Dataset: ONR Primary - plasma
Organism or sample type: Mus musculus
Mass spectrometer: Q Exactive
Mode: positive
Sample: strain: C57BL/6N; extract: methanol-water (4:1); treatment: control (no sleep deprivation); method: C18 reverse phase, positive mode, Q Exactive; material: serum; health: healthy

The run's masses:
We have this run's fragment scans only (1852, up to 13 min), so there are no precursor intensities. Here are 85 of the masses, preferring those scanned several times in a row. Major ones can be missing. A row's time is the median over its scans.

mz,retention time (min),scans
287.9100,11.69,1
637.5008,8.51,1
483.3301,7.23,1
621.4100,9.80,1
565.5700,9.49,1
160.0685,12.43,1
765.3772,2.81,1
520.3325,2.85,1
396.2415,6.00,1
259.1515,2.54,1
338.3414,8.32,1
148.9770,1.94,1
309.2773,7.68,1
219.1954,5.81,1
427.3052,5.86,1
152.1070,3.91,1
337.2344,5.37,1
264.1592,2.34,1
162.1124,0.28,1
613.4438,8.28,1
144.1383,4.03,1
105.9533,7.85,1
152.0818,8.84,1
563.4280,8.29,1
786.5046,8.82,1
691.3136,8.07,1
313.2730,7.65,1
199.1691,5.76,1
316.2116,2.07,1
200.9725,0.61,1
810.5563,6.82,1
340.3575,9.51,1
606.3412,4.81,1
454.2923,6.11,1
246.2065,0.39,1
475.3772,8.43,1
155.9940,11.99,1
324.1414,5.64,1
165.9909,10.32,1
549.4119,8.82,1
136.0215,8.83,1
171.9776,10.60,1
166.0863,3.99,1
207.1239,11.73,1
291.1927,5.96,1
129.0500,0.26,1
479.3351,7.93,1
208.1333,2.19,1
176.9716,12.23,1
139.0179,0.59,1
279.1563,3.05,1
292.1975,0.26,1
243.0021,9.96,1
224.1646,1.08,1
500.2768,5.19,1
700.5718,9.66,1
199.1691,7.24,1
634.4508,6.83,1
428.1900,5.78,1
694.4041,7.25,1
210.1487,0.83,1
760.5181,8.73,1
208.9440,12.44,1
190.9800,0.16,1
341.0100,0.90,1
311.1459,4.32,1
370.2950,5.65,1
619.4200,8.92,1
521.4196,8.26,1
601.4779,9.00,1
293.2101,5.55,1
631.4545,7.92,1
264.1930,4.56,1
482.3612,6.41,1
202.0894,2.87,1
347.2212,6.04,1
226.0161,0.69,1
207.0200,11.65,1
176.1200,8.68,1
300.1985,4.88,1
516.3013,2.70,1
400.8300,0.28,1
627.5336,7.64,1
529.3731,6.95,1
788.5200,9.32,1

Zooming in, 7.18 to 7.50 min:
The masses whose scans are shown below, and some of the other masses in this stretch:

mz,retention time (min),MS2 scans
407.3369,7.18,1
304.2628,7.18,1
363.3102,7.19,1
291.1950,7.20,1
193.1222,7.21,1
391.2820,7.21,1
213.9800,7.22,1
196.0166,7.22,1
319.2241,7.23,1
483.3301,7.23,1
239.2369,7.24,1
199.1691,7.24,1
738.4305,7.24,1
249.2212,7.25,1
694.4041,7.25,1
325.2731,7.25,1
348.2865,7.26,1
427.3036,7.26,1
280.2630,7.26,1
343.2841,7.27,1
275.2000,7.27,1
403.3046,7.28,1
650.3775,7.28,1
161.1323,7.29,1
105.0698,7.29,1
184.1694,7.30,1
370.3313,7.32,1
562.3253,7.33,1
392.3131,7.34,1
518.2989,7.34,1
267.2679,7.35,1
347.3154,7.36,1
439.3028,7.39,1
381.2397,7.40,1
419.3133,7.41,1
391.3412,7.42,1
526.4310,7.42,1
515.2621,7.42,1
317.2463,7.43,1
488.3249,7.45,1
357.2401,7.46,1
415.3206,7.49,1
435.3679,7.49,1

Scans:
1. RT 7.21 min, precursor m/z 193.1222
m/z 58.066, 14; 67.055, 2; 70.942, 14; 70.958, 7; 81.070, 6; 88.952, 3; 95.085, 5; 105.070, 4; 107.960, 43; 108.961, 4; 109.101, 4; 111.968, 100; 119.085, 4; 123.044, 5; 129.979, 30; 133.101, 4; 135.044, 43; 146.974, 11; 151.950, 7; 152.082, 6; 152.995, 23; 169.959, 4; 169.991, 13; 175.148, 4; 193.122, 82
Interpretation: The ion is C12H17O2+. May be an in-source fragment. Much of the strong signal is not assigned to this ion.

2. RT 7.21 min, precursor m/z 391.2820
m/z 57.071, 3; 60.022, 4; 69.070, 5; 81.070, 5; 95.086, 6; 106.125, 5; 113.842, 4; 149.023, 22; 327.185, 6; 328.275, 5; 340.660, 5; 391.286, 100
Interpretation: Small ions: 95.086 C7H11+, 81.070 C6H9+, 69.070 C5H9+.

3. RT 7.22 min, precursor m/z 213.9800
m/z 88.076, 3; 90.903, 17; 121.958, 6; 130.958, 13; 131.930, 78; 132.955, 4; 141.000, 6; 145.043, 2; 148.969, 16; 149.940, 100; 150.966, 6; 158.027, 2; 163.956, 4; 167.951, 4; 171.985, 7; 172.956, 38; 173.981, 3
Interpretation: Likely inorganic or metal-containing ion.

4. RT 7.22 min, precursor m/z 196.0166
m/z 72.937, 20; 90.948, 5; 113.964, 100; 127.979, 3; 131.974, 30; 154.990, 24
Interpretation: Likely inorganic or metal-containing ion.

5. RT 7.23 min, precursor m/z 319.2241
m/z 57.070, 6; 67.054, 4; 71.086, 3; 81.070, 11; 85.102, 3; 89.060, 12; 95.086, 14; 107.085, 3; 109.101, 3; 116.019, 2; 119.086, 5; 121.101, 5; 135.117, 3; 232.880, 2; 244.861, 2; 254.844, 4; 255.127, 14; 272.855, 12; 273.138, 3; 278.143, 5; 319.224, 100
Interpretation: Ion C18H32NaO3+, likely [M+Na]+ of C18H32O3; structure open. Another ion of the same compound would help confirm this.

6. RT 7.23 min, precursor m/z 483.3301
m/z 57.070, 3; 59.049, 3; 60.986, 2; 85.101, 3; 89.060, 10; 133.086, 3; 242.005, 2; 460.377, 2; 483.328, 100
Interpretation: Small ions: 133.086 C6H13O3+, 89.060 C4H9O2+, 85.101 C6H13+, 59.049 C3H7O+, 57.070 C4H9+. Commonly read as 133.086 (polyethylene glycol unit), 89.060 (polyethylene glycol unit), though other structures fit. Ranked ion formulas (unconfirmed): C27H47O7+ 0.21.

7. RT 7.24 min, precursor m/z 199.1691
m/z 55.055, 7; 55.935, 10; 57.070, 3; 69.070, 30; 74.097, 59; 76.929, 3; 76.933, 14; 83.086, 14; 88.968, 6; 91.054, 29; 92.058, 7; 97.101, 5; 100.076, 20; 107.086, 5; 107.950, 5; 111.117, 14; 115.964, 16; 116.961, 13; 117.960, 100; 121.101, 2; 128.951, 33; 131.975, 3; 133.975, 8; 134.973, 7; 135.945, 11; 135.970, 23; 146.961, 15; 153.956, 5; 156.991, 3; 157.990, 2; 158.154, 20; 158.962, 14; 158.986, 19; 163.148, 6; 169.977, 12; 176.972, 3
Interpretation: Ion C12H23O2+, likely [M+H]+ of C12H22O2; structure open. Much of the strong signal is not assigned to this ion.

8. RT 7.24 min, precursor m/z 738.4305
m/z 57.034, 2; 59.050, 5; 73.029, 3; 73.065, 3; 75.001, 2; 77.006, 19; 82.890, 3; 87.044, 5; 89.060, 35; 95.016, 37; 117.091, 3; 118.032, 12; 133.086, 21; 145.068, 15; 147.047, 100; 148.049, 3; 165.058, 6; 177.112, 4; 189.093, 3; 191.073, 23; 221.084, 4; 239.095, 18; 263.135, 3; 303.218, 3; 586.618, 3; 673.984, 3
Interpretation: Small ions: 133.086 C6H13O3+, 89.060 C4H9O2+, 87.044 C4H7O2+, 59.050 C3H7O+. Commonly read as 133.086 (polyethylene glycol unit), 89.060 (polyethylene glycol unit), though other structures fit.

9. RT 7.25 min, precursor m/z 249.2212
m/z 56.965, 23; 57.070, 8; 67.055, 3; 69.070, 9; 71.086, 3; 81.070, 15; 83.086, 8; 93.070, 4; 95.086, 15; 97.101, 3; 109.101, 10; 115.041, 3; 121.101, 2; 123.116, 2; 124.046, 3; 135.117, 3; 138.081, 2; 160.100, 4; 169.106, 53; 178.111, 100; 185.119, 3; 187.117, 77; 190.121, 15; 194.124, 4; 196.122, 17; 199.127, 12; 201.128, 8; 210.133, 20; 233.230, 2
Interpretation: The ion is C17H29O+. This scan alone may not settle the call. Much of the strong signal is not assigned to this ion.

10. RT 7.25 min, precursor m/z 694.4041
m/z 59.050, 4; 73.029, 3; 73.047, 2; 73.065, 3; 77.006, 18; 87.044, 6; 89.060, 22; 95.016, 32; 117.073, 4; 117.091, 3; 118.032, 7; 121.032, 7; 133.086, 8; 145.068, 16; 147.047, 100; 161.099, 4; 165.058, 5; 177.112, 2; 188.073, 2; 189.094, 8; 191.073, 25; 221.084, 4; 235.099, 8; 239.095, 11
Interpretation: Small ions: 133.086 C6H13O3+, 89.060 C4H9O2+, 87.044 C4H7O2+. Commonly read as 89.060 (polyethylene glycol unit), though other structures fit.

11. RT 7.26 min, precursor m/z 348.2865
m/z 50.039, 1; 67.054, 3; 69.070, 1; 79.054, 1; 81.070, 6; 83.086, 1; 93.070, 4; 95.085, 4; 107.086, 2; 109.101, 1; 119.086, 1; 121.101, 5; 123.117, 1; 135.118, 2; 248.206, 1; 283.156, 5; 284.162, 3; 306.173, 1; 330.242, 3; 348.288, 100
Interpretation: The ion is C20H39NNaO2+. Another ion of the same compound would help confirm this.

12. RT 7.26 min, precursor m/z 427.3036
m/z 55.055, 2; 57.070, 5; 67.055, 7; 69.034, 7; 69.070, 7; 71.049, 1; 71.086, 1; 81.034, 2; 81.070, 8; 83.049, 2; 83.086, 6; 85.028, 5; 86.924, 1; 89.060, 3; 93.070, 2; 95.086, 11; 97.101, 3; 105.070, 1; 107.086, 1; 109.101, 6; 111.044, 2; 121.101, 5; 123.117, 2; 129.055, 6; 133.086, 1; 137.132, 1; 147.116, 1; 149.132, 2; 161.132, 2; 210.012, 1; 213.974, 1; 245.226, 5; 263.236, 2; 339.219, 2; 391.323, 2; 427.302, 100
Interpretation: Small ions: 95.086 C7H11+, 81.070 C6H9+, 69.070 C5H9+, 69.034 C4H5O+, 67.055 C5H7+. Ranked ion formulas (unconfirmed): C24H43O6+ 0.24.

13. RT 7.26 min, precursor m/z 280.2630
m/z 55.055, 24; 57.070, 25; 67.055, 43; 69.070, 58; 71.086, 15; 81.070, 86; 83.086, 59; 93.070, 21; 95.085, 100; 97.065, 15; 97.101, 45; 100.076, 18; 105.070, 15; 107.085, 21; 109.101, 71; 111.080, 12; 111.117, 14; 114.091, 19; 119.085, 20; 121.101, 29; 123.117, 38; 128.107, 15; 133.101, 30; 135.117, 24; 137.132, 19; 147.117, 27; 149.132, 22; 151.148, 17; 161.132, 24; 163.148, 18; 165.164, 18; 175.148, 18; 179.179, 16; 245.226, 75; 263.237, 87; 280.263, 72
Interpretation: Precursor loses NH3 to 263.237, H2O + NH3 to 245.226. The ion is C18H34NO+. Class: Fatty Acyls.

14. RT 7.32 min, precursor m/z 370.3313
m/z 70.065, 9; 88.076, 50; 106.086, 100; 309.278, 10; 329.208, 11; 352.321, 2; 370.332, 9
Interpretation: Level 3: C22H43NO3 | [M+H]+ | FA 18:1 amide of diethanolamine or isomer.

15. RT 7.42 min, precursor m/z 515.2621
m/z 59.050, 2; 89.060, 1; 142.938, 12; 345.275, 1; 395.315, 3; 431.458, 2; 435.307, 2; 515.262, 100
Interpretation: Precursor loses SO3 to 435.307. Small ions: 89.060 C4H9O2+, 59.050 C3H7O+.

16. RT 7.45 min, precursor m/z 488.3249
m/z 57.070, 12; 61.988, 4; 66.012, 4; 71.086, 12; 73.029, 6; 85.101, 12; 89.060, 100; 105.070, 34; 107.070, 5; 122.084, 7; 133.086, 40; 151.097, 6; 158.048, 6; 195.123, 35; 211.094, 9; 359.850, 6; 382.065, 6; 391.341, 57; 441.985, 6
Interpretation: Likely CCCCCCCCCCCCCCOCCOCCOCCOCCOS(=O)(=O)O or a close isomer (C22H46O8S, [M+NH4]+). Class: Organic sulfuric acids and derivatives.

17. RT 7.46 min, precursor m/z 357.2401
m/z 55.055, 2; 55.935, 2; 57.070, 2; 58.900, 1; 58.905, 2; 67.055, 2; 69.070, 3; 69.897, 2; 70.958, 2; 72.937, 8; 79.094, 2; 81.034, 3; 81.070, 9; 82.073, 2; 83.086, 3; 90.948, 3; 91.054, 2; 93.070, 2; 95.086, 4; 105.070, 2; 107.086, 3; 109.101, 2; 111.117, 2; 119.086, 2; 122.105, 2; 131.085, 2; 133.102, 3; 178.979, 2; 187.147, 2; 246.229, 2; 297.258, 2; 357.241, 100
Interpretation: Tentative composition C21H34NaO3+.

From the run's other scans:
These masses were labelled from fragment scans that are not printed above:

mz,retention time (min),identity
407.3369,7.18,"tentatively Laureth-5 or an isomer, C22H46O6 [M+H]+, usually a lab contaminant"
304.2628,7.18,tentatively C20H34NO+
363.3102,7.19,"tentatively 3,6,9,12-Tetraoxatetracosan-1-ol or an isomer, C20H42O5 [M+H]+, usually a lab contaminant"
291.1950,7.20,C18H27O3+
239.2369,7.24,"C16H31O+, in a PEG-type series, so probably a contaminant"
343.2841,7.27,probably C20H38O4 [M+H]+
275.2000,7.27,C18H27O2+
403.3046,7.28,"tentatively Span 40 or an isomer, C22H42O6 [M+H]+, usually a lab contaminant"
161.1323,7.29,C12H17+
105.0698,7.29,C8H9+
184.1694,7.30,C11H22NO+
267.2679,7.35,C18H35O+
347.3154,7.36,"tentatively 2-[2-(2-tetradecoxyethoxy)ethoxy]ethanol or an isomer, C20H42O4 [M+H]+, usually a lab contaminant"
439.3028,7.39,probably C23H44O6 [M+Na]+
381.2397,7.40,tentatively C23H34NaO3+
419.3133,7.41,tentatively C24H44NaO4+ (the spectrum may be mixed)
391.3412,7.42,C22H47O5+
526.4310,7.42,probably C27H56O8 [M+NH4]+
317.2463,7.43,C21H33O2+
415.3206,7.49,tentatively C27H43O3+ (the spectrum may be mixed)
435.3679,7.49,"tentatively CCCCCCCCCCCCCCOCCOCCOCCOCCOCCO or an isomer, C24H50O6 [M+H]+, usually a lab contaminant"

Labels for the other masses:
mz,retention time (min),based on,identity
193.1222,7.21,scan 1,probably C12H17O2+ (the spectrum may be mixed)
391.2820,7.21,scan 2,unassigned
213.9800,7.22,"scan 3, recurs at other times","probably an inorganic or metal-containing ion (perhaps background, or a peak's tail)"
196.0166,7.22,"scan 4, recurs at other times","probably an inorganic or metal-containing ion (perhaps background, or a peak's tail)"
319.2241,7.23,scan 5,probably C18H32O3 [M+Na]+
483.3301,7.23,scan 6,unassigned
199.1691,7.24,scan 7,probably C12H22O2 [M+H]+ (the spectrum may be mixed)
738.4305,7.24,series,"probably an ethoxylated polymer, one of a series 44.026 Da apart in neutral mass"
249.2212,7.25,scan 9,probably C17H29O+ (the spectrum may be mixed)
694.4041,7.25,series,"probably an ethoxylated polymer, one of a series 44.026 Da apart in neutral mass"
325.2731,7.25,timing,probably [M+H-H2O]+ of the molecule that gives 343.2841 (C20H38O4)
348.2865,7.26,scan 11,probably C20H39NNaO2+
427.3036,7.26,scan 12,unassigned
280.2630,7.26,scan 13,C18H34NO+
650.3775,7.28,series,"probably an ethoxylated polymer, one of a series 44.026 Da apart in neutral mass"
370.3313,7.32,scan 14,"tentatively FA 18:1 amide of diethanolamine or an isomer, C22H43NO3 [M+H]+, usually a lab contaminant"
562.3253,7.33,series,"probably an ethoxylated polymer, one of a series 44.026 Da apart in neutral mass"
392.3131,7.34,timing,"probably [M+Na]+ of the molecule that gives 370.3313 (tentatively FA 18:1 amide of diethanolamine or an isomer), usually a lab contaminant"
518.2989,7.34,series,"probably an ethoxylated polymer, one of a series 44.026 Da apart in neutral mass"
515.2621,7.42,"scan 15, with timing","probably [M+2Na-H]+ of the molecule that gives 488.3249 (likely CCCCCCCCCCCCCCOCCOCCOCCOCCOS(=O)(=O)O or an isomer), usually a lab contaminant"
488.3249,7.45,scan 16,"likely CCCCCCCCCCCCCCOCCOCCOCCOCCOS(=O)(=O)O or an isomer, C22H46O8S [M+NH4]+, usually a lab contaminant"
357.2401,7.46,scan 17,tentatively C21H34NaO3+

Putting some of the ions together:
- At 7.27 min, 2 masses probably come from one molecule, C20H38O4: 343.2841 [M+H]+ and 325.2731 [M+H-H2O]+.
- At 7.32 min, 2 masses probably come from one molecule, tentatively FA 18:1 amide of diethanolamine or an isomer (C22H43NO3), usually a lab contaminant: 370.3313 [M+H]+ and 392.3131 [M+Na]+.
- At 7.45 min, 2 masses probably come from one molecule, likely CCCCCCCCCCCCCCOCCOCCOCCOCCOS(=O)(=O)O or an isomer (C22H46O8S), usually a lab contaminant: 488.3249 [M+NH4]+ and 515.2621 [M+2Na-H]+.